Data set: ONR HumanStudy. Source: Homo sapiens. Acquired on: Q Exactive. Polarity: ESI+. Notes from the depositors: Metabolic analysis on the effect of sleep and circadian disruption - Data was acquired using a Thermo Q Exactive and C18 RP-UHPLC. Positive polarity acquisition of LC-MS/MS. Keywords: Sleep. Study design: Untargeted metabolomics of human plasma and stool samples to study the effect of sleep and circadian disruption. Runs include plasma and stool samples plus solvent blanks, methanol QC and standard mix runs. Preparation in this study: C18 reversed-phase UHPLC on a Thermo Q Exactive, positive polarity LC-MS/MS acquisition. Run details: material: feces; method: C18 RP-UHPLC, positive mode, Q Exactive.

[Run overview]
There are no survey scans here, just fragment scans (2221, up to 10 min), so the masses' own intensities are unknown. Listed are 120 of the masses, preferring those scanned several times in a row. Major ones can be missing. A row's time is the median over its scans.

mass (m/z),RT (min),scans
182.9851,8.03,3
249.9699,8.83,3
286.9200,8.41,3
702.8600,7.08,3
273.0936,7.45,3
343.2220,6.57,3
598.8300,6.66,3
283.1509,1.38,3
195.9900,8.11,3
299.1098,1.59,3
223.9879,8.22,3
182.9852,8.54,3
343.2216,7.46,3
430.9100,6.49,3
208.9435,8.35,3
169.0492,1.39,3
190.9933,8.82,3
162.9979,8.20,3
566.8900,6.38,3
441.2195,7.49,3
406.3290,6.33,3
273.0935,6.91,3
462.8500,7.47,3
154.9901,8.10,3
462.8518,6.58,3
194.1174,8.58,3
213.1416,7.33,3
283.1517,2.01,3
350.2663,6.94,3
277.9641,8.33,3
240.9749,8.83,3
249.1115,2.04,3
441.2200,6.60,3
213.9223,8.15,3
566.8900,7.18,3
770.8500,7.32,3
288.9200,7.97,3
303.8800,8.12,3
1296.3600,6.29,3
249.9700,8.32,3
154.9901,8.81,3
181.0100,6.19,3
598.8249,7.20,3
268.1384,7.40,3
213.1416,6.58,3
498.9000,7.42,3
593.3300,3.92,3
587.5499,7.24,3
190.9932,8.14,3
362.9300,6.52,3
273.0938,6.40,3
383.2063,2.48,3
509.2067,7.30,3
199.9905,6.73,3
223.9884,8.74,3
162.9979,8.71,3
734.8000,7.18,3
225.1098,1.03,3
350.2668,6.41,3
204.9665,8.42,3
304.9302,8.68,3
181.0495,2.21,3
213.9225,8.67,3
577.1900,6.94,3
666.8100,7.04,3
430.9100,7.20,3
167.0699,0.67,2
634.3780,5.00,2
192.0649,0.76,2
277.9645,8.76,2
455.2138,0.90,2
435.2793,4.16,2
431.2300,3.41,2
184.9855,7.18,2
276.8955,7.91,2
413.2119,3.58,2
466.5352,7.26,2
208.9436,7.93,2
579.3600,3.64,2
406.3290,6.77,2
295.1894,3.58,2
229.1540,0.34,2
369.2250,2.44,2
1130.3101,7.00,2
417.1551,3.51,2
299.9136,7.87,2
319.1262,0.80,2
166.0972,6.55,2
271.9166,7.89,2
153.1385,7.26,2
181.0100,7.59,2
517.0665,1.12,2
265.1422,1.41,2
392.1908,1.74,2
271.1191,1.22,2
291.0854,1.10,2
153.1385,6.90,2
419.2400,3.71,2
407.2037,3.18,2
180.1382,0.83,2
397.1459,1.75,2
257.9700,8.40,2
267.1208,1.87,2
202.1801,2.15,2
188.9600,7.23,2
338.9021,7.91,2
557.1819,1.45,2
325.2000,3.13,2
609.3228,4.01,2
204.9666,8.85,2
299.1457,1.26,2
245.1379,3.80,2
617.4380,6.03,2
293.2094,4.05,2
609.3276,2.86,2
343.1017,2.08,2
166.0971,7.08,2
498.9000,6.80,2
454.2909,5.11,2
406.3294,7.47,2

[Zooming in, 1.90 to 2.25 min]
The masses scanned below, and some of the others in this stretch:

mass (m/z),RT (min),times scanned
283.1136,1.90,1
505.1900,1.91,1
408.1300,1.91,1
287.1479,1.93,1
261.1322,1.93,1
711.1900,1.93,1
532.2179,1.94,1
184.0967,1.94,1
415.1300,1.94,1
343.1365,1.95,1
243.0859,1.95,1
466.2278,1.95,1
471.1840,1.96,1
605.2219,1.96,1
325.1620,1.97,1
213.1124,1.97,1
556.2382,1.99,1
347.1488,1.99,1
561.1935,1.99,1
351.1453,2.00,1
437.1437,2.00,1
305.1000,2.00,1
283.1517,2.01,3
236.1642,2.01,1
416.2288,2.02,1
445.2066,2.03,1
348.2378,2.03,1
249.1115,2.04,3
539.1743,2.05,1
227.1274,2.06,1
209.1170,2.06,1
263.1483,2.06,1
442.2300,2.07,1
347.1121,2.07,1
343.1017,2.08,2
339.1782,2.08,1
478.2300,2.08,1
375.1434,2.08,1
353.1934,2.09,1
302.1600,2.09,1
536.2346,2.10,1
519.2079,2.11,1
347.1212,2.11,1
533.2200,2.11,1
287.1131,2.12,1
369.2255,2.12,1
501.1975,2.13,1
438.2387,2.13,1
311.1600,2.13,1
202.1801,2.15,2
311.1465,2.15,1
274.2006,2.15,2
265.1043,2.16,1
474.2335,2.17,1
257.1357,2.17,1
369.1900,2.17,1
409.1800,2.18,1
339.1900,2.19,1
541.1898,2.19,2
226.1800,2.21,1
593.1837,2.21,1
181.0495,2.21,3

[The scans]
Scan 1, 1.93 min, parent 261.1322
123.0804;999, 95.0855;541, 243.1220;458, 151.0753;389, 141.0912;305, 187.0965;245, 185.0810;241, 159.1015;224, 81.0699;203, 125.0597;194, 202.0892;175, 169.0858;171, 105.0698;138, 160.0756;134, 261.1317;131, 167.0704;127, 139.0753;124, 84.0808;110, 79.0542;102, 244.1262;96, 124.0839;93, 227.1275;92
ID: Level 4: C12H20O6 | [M+H]+.
Peak formulas, by exact mass:
- 79.0542 = C6H7+
- 81.0699 = C6H9+
- 95.0855 = C7H11+
- 105.0698 = C8H9+
- 125.0597 = C7H9O2+
- 139.0753 = C8H11O2+
- 141.0912 = C8H13O2+
- 151.0753 = C9H11O2+
- 159.1015 = C8H15O3+
- 167.0704 = C9H11O3+
- 169.0858 = C9H13O3+ (C3H8O3 lost)
- 185.0810 = C9H13O4+ (C3H8O2 lost)
- 187.0965 = C9H15O4+ (C3H6O2 lost)
- 243.1220 = C12H19O5+ (H2O lost)
- 261.1317 = precursor

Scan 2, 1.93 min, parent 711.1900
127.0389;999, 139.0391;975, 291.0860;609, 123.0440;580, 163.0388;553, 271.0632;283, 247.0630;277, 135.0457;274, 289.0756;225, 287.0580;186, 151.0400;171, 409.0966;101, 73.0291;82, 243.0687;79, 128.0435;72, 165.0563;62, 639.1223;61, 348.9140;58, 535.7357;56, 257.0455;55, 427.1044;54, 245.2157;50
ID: Ion C35H35O16+, likely [M+H]+ of C35H34O16; structure open. Estimated probability 0.94.
Peak formulas, by exact mass:
- 73.0291 = C3H5O2+
- 123.0440 = C7H7O2+
- 127.0389 = C6H7O3+
- 139.0391 = C7H7O3+
- 151.0400 = C8H7O3+
- 163.0388 = C9H7O3+
- 257.0455 = C14H9O5+
- 289.0756 = C8H17O11+
- 291.0860 = C15H15O6+
- 409.0966 = C15H21O13+
- 427.1044 = C22H19O9+
Chance of each structure for C35H34O16 [M+H]+:
- Oc1cc(O)c2c(c1)OC(c1ccc(O)c(O)c1)C(OC1OCC(O)C(O)C1O)C2c1c(O)cc(O)c2c1OC(c1ccc(O)c(O)c1)C(O)C2 (in silico), p=0.16
- Oc1cc(O)c2c(c1)OC(c1ccc(O)c(O)c1)C(O)C2c1c(OC2OCC(O)C(O)C2O)cc(O)c2c1OC(c1ccc(O)c(O)c1)C(O)C2, p=0.06
- not listed, p=0.78

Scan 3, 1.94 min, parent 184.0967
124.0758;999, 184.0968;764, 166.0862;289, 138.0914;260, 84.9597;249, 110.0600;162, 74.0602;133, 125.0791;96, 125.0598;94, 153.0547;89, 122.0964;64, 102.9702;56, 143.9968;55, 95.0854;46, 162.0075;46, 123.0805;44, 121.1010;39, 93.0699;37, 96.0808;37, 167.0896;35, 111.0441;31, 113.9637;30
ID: Ion C9H14NO3+, likely [M+H]+ of C9H13NO3; structure open. Estimated probability 0.88.
Peak formulas, by exact mass:
- 74.0602 = C3H8NO+
- 95.0854 = C7H11+ (C2H3NO3 lost)
- 110.0600 = C6H8NO+ (C3H6O2 lost)
- 122.0964 = C8H12N+ (CH2O3 lost)
- 124.0758 = C7H10NO+ (C2H4O2 lost)
- 125.0598 = C7H9O2+ (C2H5NO lost)
- 138.0914 = C8H12NO+ (CH2O2 lost)
- 153.0547 = C8H9O3+ (CH5N lost)
- 166.0862 = C9H12NO2+ (H2O lost)
- 184.0968 = precursor
Chance of each structure for C9H13NO3 [M+H]+:
- CC1(C)OC(=O)C2C(=O)NCCC21, p=0.07
- O=C(O)CC12CCCN1C(=O)CC2 (in silico), p=0.04
- not listed, p=0.89

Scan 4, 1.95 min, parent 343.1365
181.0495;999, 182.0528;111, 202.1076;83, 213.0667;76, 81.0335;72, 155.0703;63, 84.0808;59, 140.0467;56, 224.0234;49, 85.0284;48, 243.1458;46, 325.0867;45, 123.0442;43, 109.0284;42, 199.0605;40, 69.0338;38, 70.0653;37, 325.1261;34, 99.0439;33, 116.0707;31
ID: By mass alone: 84.0808 C5H10N+. Formula: undetermined. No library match.

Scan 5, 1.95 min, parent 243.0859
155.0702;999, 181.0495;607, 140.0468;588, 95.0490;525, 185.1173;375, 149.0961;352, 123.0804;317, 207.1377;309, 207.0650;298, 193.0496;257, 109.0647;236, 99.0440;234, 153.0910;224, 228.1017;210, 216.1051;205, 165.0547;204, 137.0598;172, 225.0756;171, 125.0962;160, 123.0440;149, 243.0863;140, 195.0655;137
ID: Ion formula C11H15O6+; adduct and structure open. Estimated probability 1.00.
Peak formulas, by exact mass:
- 95.0490 = C6H7O+
- 99.0440 = C5H7O2+
- 109.0647 = C7H9O+
- 123.0440 = C7H7O2+
- 137.0598 = C8H9O2+
- 140.0468 = C7H8O3+•
- 153.0910 = C9H13O2+ (C2H2O4 lost)
- 155.0702 = C8H11O3+ (C3H4O3 lost)
- 165.0547 = C9H9O3+ (C2H6O3 lost)
- 181.0495 = C9H9O4+ (C2H6O2 lost)
- 193.0496 = C10H9O4+
- 195.0655 = C10H11O4+ (CH4O2 lost)
- 207.0650 = C11H11O4+ (2 H2O lost)
- 225.0756 = C11H13O5+ (H2O lost)
- 243.0863 = precursor

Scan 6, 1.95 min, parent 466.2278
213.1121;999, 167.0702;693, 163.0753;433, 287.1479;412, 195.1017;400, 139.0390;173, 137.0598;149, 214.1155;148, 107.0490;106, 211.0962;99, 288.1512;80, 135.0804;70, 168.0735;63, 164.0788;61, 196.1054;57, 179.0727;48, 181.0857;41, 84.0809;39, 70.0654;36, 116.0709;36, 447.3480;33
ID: Ion C20H36NO11+, likely [M+NH4]+ of C20H32O11; structure open. Estimated probability 0.99.
Peak formulas, by exact mass:
- 107.0490 = C7H7O+
- 135.0804 = C9H11O+
- 137.0598 = C8H9O2+
- 139.0390 = C7H7O3+
- 163.0753 = C10H11O2+
- 167.0702 = C9H11O3+
- 181.0857 = C10H13O3+
- 195.1017 = C11H15O3+
- 211.0962 = C11H15O4+
- 213.1121 = C11H17O4+
- 287.1479 = C14H23O6+
Chance of each structure for C20H32O11 [M+NH4]+:
- COc1cc(CCCO)cc(OC)c1OC(CO)COC1OC(CO)C(O)C(O)C1O (in silico), p=0.14
- COc1cc(OC(CO)COC2OC(CO)C(O)C(O)C2O)c(OC)cc1CCCO, p=0.06
- not listed, p=0.80

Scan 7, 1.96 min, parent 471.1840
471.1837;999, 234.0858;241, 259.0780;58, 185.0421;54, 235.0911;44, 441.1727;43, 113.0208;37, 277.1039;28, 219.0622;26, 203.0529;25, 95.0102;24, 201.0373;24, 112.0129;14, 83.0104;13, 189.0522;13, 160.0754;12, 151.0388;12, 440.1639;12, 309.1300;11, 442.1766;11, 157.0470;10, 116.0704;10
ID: Appears at about the same time as scan 6, and together they fit one molecule, C20H32O11, as [M+NH4]+ there and [M+Na]+ here. So this ion is probably C20H32NaO11+.
Peak formulas, by exact mass:
- 83.0104 = C2H4NaO2+
- 95.0102 = C3H4NaO2+
- 113.0208 = C3H6NaO3+
- 151.0388 = C8H7O3+
- 157.0470 = C5H10NaO4+
- 185.0421 = C6H10NaO5+
- 189.0522 = C9H10NaO3+
- 201.0373 = C6H10NaO6+
- 203.0529 = C6H12NaO6+
- 219.0622 = C10H12NaO4+
- 234.0858 = C11H15NaO4+•
- 259.0780 = C9H16NaO7+
- 277.1039 = C13H18NaO5+
- 309.1300 = C14H22NaO6+
- 441.1727 = C19H30NaO10+ (CH2O lost)
- 471.1837 = precursor
Chance of each structure for C20H32O11 [M+Na]+:
- COc1cc(CCCO)cc(OC)c1OC(CO)COC1OC(CO)C(O)C(O)C1O (in silico), p=0.19
- COc1cc(OC(CO)COC2OC(CO)C(O)C(O)C2O)c(OC)cc1CCCO, p=0.13
- not listed, p=0.68

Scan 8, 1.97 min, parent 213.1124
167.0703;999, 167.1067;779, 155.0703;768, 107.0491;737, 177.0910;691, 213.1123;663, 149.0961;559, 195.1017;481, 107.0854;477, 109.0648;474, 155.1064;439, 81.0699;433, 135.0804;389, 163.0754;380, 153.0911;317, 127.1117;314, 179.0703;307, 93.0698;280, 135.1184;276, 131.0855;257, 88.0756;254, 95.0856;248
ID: Ion formula C11H17O4+; adduct and structure open. Estimated probability 1.00. Likely class: Phenols. May be an in-source fragment.
Peak formulas, by exact mass:
- 81.0699 = C6H9+
- 93.0698 = C7H9+
- 95.0856 = C7H11+
- 107.0491 = C7H7O+
- 107.0854 = C8H11+
- 109.0648 = C7H9O+
- 127.1117 = C8H15O+ (C3H2O3 lost)
- 131.0855 = C10H11+
- 135.0804 = C9H11O+ (C2H6O3 lost)
- 149.0961 = C10H13O+ (CH2O2 + H2O lost)
- 153.0911 = C9H13O2+ (C2H4O2 lost)
- 155.0703 = C8H11O3+ (C3H6O lost)
- 155.1064 = C9H15O2+ (C2H2O2 lost)
- 163.0754 = C10H11O2+
- 167.0703 = C9H11O3+ (C2H6O lost)
- 167.1067 = C10H15O2+ (CH2O2 lost)
- 177.0910 = C11H13O2+ (2 H2O lost)
- 179.0703 = C10H11O3+
- 195.1017 = C11H15O3+ (H2O lost)
- 213.1123 = precursor

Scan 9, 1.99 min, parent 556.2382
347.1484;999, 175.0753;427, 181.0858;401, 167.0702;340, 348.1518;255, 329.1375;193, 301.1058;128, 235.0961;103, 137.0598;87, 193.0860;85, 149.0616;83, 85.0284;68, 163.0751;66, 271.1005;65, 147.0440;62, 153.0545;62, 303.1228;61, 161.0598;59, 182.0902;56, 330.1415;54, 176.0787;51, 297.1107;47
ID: Ion C26H38NO12+, likely [M+NH4]+ of C26H34O12; structure open. Estimated probability 1.00.
Peak formulas, by exact mass:
- 85.0284 = C4H5O2+
- 137.0598 = C8H9O2+
- 147.0440 = C9H7O2+
- 153.0545 = C8H9O3+
- 161.0598 = C10H9O2+
- 163.0751 = C10H11O2+
- 167.0702 = C9H11O3+
- 175.0753 = C11H11O2+
- 181.0858 = C10H13O3+
- 193.0860 = C11H13O3+
- 235.0961 = C13H15O4+
- 271.1005 = C9H19O9+
- 297.1107 = C18H17O4+
- 301.1058 = C17H17O5+
- 303.1228 = C17H19O5+
- 329.1375 = C19H21O5+
- 347.1484 = C19H23O6+

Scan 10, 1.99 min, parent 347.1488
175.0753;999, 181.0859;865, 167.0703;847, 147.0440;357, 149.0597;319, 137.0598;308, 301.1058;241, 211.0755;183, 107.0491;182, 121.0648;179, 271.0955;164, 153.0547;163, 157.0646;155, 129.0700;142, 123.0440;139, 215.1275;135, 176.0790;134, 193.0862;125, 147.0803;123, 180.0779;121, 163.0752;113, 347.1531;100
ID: Ion C19H23O6+, likely [M+H]+ of C19H22O6; structure open. Estimated probability 0.97.
Peak formulas, by exact mass:
- 107.0491 = C7H7O+
- 121.0648 = C8H9O+
- 123.0440 = C7H7O2+
- 129.0700 = C10H9+
- 137.0598 = C8H9O2+
- 147.0440 = C9H7O2+
- 147.0803 = C10H11O+
- 149.0597 = C9H9O2+
- 153.0547 = C8H9O3+
- 157.0646 = C11H9O+
- 163.0752 = C10H11O2+
- 167.0703 = C9H11O3+
- 175.0753 = C11H11O2+
- 180.0779 = C10H12O3+•
- 181.0859 = C10H13O3+
- 193.0862 = C11H13O3+
- 211.0755 = C14H11O2+
- 215.1275 = C11H19O4+
- 271.0955 = C16H15O4+ (C3H8O2 lost)
- 301.1058 = C17H17O5+ (C2H6O lost)

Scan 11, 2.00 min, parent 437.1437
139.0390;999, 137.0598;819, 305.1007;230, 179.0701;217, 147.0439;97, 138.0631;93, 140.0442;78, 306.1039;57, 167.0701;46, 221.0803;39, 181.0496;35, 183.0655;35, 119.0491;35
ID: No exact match. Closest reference: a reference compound, OCC1OC(Oc2cc(O)c3c(c2)OC(c2ccc(O)c(O)c2)C(O)C3)C(O)C1O ([M+H]+ 423.1286), shifted by +14.0157 (+CH2). (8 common, 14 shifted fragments) That gives C21H24O10 ([M+H]+). Most simply one more CH2 (methylated form or homolog), position undetermined.
Peak formulas, by exact mass:
- 119.0491 = C8H7O+
- 137.0598 = C8H9O2+
- 139.0390 = C7H7O3+
- 147.0439 = C9H7O2+
- 167.0701 = C9H11O3+
- 179.0701 = C10H11O3+
- 181.0496 = C9H9O4+
- 183.0655 = C9H11O4+
- 221.0803 = C12H13O4+
- 305.1007 = C16H17O6+

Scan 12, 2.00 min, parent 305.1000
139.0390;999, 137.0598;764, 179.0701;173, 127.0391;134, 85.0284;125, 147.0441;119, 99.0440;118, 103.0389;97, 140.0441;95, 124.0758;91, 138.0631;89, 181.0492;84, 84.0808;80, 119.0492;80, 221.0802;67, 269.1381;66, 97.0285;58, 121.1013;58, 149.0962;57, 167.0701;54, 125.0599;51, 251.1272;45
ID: Ion formula C16H17O6+; adduct and structure open. Estimated probability 0.93.
Peak formulas, by exact mass:
- 85.0284 = C4H5O2+
- 97.0285 = C5H5O2+
- 99.0440 = C5H7O2+
- 103.0389 = C4H7O3+
- 119.0492 = C8H7O+
- 121.1013 = C9H13+
- 125.0599 = C7H9O2+
- 127.0391 = C6H7O3+
- 137.0598 = C8H9O2+
- 139.0390 = C7H7O3+
- 147.0441 = C9H7O2+
- 149.0962 = C10H13O+
- 167.0701 = C9H11O3+
- 179.0701 = C10H11O3+
- 181.0492 = C9H9O4+
- 221.0802 = C12H13O4+ (C4H4O2 lost)

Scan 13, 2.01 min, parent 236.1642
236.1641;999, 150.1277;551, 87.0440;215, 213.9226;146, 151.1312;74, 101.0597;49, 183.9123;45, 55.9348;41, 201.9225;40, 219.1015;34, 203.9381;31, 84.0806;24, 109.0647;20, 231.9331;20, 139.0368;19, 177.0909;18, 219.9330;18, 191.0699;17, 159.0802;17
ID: Ion formula C14H22NO2+; adduct and structure open. Estimated probability 0.99.
Peak formulas, by exact mass:
- 84.0806 = C5H10N+
- 87.0440 = C4H7O2+
- 101.0597 = C5H9O2+
- 150.1277 = C10H16N+ (C4H6O2 lost)
- 236.1641 = precursor

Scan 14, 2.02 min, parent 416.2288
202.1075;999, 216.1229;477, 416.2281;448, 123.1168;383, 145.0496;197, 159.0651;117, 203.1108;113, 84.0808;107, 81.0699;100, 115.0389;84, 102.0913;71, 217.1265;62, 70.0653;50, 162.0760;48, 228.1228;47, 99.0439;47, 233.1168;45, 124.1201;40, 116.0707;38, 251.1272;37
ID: Ion C20H34NO8+, likely [M+H]+ of C20H33NO8; structure open. Estimated probability 0.93.
Peak formulas, by exact mass:
- 70.0653 = C4H8N+
- 81.0699 = C6H9+
- 84.0808 = C5H10N+
- 99.0439 = C5H7O2+
- 102.0913 = C5H12NO+
- 115.0389 = C5H7O3+
- 123.1168 = C9H15+
- 145.0496 = C6H9O4+
- 159.0651 = C7H11O4+
- 162.0760 = C6H12NO4+
- 202.1075 = C9H16NO4+
- 216.1229 = C10H18NO4+
- 228.1228 = C11H18NO4+
- 416.2281 = precursor

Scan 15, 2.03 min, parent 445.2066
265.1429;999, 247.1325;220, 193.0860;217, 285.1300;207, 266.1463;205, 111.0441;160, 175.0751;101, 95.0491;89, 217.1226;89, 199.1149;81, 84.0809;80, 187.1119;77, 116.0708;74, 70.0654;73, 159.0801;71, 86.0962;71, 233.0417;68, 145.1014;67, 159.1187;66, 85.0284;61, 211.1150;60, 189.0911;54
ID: C21H32O10, [M+H]+: CC(C=CC1(O)C2(C)COC1(C)CC(OC1OC(CO)C(O)C(O)C1O)C2)=CC(=O)O or an isomer (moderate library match).
Peak formulas, by exact mass:
- 85.0284 = C4H5O2+
- 95.0491 = C6H7O+
- 111.0441 = C6H7O2+
- 145.1014 = C11H13+
- 159.0801 = C11H11O+
- 175.0751 = C11H11O2+
- 187.1119 = C13H15O+
- 189.0911 = C12H13O2+
- 193.0860 = C11H13O3+
- 217.1226 = C14H17O2+
- 247.1325 = C15H19O3+
- 265.1429 = C15H21O4+

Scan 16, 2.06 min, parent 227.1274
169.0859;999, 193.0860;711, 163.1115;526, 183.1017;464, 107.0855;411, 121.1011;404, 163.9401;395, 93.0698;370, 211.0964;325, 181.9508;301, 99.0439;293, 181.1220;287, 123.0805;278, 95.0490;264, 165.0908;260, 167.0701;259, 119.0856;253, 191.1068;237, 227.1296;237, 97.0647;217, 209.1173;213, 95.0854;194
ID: Ion formula C12H19O4+; adduct and structure open. Estimated probability 1.00.
Peak formulas, by exact mass:
- 93.0698 = C7H9+
- 95.0490 = C6H7O+
- 95.0854 = C7H11+
- 97.0647 = C6H9O+
- 99.0439 = C5H7O2+
- 107.0855 = C8H11+
- 119.0856 = C9H11+
- 121.1011 = C9H13+
- 163.1115 = C11H15O+ (CH2O2 + H2O lost)
- 165.0908 = C10H13O2+ (C2H6O2 lost)
- 167.0701 = C9H11O3+ (C3H8O lost)
- 169.0859 = C9H13O3+ (C3H6O lost)
- 181.1220 = C11H17O2+ (CH2O2 lost)
- 183.1017 = C10H15O3+ (C2H4O lost)
- 191.1068 = C12H15O2+ (2 H2O lost)
- 193.0860 = C11H13O3+
- 209.1173 = C12H17O3+ (H2O lost)
- 211.0964 = C11H15O4+ (CH4 lost)
- 227.1296 = precursor

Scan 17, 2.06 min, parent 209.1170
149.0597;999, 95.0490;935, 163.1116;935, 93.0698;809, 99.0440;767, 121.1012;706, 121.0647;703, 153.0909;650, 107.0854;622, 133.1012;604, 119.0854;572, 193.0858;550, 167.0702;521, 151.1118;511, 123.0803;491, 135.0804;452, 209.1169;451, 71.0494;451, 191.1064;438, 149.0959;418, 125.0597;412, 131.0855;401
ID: Ion formula C12H17O3+; adduct and structure open. Estimated probability 1.00.
Peak formulas, by exact mass:
- 71.0494 = C4H7O+
- 93.0698 = C7H9+
- 95.0490 = C6H7O+
- 99.0440 = C5H7O2+
- 107.0854 = C8H11+
- 119.0854 = C9H11+ (C3H6O3 lost)
- 121.0647 = C8H9O+ (C4H8O2 lost)
- 121.1012 = C9H13+ (C3H4O3 lost)
- 125.0597 = C7H9O2+ (C5H8O lost)
- 131.0855 = C10H11+ (C2H6O3 lost)
- 133.1012 = C10H13+ (C2H4O3 lost)
- 135.0804 = C9H11O+ (C3H6O2 lost)
- 149.0597 = C9H9O2+ (C3H8O lost)
- 149.0959 = C10H13O+ (C2H4O2 lost)
- 151.1118 = C10H15O+ (C2H2O2 lost)
- 153.0909 = C9H13O2+ (C3H4O lost)
- 163.1116 = C11H15O+ (CH2O2 lost)
- 167.0702 = C9H11O3+ (C3H6 lost)
- 191.1064 = C12H15O2+ (H2O lost)
- 193.0858 = C11H13O3+ (CH4 lost)
- 209.1169 = precursor

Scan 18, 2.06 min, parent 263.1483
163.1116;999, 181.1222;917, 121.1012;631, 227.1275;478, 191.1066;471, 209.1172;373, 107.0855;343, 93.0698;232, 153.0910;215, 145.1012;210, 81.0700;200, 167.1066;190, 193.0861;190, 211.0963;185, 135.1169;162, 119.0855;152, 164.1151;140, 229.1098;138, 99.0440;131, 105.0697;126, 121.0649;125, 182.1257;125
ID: Ion C12H23O6+, likely [M+H]+ of C12H22O6; structure open. Estimated probability 0.99.
Peak formulas, by exact mass:
- 81.0700 = C6H9+
- 93.0698 = C7H9+
- 99.0440 = C5H7O2+
- 105.0697 = C8H9+
- 107.0855 = C8H11+
- 119.0855 = C9H11+
- 121.0649 = C8H9O+
- 121.1012 = C9H13+
- 135.1169 = C10H15+
- 145.1012 = C11H13+
- 153.0910 = C9H13O2+
- 163.1116 = C11H15O+
- 167.1066 = C10H15O2+
- 181.1222 = C11H17O2+
- 191.1066 = C12H15O2+
- 193.0861 = C11H13O3+
- 209.1172 = C12H17O3+ (3 H2O lost)
- 211.0963 = C11H15O4+
- 227.1275 = C12H19O4+ (2 H2O lost)

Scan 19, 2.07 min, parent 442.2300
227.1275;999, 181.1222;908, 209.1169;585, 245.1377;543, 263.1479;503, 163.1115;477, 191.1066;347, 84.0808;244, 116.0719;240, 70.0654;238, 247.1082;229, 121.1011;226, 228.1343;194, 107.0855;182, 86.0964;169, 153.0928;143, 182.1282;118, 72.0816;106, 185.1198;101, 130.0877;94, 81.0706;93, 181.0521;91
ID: Ion formula C18H36NO11+; adduct and structure open. Estimated probability 0.99.
Peak formulas, by exact mass:
- 81.0706 = C6H9+
- 107.0855 = C8H11+
- 121.1011 = C9H13+
- 163.1115 = C11H15O+
- 181.1222 = C11H17O2+
- 185.1198 = C13H15N+•
- 191.1066 = C12H15O2+
- 209.1169 = C12H17O3+
- 227.1275 = C12H19O4+
- 245.1377 = C12H21O5+
- 263.1479 = C12H23O6+

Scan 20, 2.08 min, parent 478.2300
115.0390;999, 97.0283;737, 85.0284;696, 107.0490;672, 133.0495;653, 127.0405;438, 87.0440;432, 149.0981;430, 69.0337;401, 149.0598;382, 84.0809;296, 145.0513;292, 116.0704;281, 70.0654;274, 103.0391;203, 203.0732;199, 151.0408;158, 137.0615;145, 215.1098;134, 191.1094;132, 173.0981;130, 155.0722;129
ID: Ion formula C21H36NO11+; adduct and structure open. Estimated probability 0.99. Likely class: Fatty Acyls.
Peak formulas, by exact mass:
- 69.0337 = C4H5O+
- 85.0284 = C4H5O2+
- 87.0440 = C4H7O2+
- 97.0283 = C5H5O2+
- 103.0391 = C4H7O3+
- 107.0490 = C7H7O+
- 115.0390 = C5H7O3+
- 133.0495 = C5H9O4+
- 149.0598 = C9H9O2+
- 155.0722 = C11H9N+•
- 203.0732 = C15H9N+•

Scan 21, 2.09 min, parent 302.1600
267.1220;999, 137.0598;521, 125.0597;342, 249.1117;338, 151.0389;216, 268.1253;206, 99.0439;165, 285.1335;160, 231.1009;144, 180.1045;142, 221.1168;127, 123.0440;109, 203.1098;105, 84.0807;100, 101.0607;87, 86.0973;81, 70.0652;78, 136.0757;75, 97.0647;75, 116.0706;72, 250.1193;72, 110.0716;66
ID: Ion C14H24NO6+, likely [M+NH4]+ of C14H20O6; structure open. Estimated probability 0.97.
Peak formulas, by exact mass:
- 97.0647 = C6H9O+
- 99.0439 = C5H7O2+
- 101.0607 = C5H9O2+
- 123.0440 = C7H7O2+
- 125.0597 = C7H9O2+
- 137.0598 = C8H9O2+
- 151.0389 = C8H7O3+
- 221.1168 = C13H17O3+
- 231.1009 = C14H15O3+
- 249.1117 = C14H17O4+ (2 H2O + NH3 lost)
- 267.1220 = C14H19O5+ (H2O + NH3 lost)
- 285.1335 = C14H21O6+ (NH3 lost)

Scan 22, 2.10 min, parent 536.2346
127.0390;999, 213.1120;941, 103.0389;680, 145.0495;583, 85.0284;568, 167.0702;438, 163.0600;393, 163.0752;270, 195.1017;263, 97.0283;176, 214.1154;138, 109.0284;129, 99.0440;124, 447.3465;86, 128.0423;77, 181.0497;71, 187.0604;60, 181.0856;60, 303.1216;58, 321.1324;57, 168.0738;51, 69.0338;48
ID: Ion C23H38NO13+, likely [M+NH4]+ of C23H34O13; structure open. Estimated probability 0.93.
Peak formulas, by exact mass:
- 69.0338 = C4H5O+
- 85.0284 = C4H5O2+
- 97.0283 = C5H5O2+
- 99.0440 = C5H7O2+
- 103.0389 = C4H7O3+
- 109.0284 = C6H5O2+
- 127.0390 = C6H7O3+
- 145.0495 = C6H9O4+
- 163.0600 = C6H11O5+
- 163.0752 = C10H11O2+
- 167.0702 = C9H11O3+
- 181.0497 = C9H9O4+
- 181.0856 = C10H13O3+
- 187.0604 = C8H11O5+
- 195.1017 = C11H15O3+
- 213.1120 = C11H17O4+

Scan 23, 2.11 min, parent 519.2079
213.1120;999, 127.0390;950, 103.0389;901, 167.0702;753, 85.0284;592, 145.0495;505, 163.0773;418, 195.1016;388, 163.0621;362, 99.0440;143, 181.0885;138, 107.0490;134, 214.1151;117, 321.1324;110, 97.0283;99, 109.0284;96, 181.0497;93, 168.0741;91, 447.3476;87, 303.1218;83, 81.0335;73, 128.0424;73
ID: Comes out with scan 22, and the two masses fit one molecule, C23H34O13, as [M+NH4]+ there and [M+H]+ here. That would make the ion C23H35O13+.
Peak formulas, by exact mass:
- 81.0335 = C5H5O+
- 85.0284 = C4H5O2+
- 97.0283 = C5H5O2+
- 99.0440 = C5H7O2+
- 103.0389 = C4H7O3+
- 107.0490 = C7H7O+
- 109.0284 = C6H5O2+
- 127.0390 = C6H7O3+
- 145.0495 = C6H9O4+
- 167.0702 = C9H11O3+
- 181.0497 = C9H9O4+
- 195.1016 = C11H15O3+
- 213.1120 = C11H17O4+
- 321.1324 = C17H21O6+

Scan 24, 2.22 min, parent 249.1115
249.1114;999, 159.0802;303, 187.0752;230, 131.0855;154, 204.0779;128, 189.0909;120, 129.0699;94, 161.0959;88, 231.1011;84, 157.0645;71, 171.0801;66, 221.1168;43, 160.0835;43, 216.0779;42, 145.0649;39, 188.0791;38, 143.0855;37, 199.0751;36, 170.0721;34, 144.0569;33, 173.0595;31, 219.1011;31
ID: Ion formula C14H17O4+; adduct and structure open. Estimated probability 1.00.
Peak formulas, by exact mass:
- 129.0699 = C10H9+
- 131.0855 = C10H11+
- 143.0855 = C11H11+
- 144.0569 = C10H8O+•
- 145.0649 = C10H9O+
- 157.0645 = C11H9O+ (C3H8O3 lost)
- 159.0802 = C11H11O+ (C3H6O3 lost)
- 161.0959 = C11H13O+ (C3H4O3 lost)
- 170.0721 = C12H10O+•
- 171.0801 = C12H11O+ (C2H6O3 lost)
- 173.0595 = C11H9O2+ (C3H8O2 lost)
- 187.0752 = C12H11O2+ (C2H6O2 lost)
- 189.0909 = C12H13O2+ (C2H4O2 lost)
- 199.0751 = C13H11O2+
- 204.0779 = C12H12O3+•
- 216.0779 = C13H12O3+•
- 219.1011 = C13H15O3+ (CH2O lost)
- 221.1168 = C13H17O3+ (CO lost)
- 231.1011 = C14H15O3+ (H2O lost)
- 249.1114 = precursor

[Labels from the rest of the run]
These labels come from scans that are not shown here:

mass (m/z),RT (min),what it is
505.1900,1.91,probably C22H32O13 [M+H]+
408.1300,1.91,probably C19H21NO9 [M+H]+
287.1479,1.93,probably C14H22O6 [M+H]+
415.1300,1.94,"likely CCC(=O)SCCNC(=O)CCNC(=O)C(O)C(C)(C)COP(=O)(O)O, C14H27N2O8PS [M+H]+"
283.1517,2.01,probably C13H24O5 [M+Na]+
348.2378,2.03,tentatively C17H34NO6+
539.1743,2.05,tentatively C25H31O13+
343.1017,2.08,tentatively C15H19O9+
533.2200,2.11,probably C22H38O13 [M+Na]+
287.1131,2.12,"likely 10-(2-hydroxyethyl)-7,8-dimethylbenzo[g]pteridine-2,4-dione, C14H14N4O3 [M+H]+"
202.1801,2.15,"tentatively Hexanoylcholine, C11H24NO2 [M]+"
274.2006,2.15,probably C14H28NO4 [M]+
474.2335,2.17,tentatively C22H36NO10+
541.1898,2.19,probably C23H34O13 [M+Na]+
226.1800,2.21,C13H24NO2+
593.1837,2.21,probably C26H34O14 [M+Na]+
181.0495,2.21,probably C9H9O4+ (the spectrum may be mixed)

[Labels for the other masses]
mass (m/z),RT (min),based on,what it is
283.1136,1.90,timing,probably [M+Na]+ of the molecule that gives 261.1322 (C12H20O6)
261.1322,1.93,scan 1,probably C12H20O6 [M+H]+
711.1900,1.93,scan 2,probably C35H34O16 [M+H]+
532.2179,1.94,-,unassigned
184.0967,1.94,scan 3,probably C9H13NO3 [M+H]+
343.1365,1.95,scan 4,unassigned
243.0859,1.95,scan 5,C11H15O6+
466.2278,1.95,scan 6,probably C20H32O11 [M+NH4]+
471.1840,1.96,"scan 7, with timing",probably [M+Na]+ of the molecule that gives 466.2278 (C20H32O11)
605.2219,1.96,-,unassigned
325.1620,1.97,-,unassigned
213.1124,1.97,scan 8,C11H17O4+
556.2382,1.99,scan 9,probably C26H34O12 [M+NH4]+
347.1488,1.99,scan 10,probably C19H22O6 [M+H]+
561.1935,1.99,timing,probably [M+Na]+ of the molecule that gives 556.2382 (C26H34O12)
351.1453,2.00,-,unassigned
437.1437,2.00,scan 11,probably C21H24O10 [M+H]+
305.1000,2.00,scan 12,C16H17O6+
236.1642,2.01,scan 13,C14H22NO2+
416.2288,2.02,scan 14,probably C20H33NO8 [M+H]+
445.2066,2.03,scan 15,"tentatively CC(C=CC1(O)C2(C)COC1(C)CC(OC1OC(CO)C(O)C(O)C1O)C2)=CC(=O)O or an isomer, C21H32O10 [M+H]+"
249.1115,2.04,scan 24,C14H17O4+
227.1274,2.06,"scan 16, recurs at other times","C12H19O4+ (perhaps background, or a peak's tail)"
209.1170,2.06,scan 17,C12H17O3+
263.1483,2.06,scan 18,probably C12H22O6 [M+H]+
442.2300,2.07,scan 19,C18H36NO11+
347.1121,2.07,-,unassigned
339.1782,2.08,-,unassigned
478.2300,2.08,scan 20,C21H36NO11+
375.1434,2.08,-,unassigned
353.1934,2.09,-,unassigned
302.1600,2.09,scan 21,probably C14H20O6 [M+NH4]+
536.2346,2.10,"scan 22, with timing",probably [M+NH4]+ of the molecule that gives 519.2079 (C23H34O13)
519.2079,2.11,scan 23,probably C23H34O13 [M+H]+
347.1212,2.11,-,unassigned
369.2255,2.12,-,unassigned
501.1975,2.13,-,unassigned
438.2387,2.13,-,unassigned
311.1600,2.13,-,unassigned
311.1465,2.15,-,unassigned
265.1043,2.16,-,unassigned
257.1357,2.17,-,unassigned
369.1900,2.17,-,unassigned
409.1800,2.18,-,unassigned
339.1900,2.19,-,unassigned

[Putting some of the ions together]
- At 1.93 min, 2 masses probably come from one molecule, C12H20O6: 261.1322 [M+H]+ and 283.1136 [M+Na]+.
- At 1.95 min, 2 masses probably come from one molecule, C20H32O11: 466.2278 [M+NH4]+ and 471.1840 [M+Na]+.
- At 1.99 min, 2 masses probably come from one molecule, C26H34O12: 556.2382 [M+NH4]+ and 561.1935 [M+Na]+.
- At 2.11 min, 2 masses probably come from one molecule, C23H34O13: 519.2079 [M+H]+ and 536.2346 [M+NH4]+.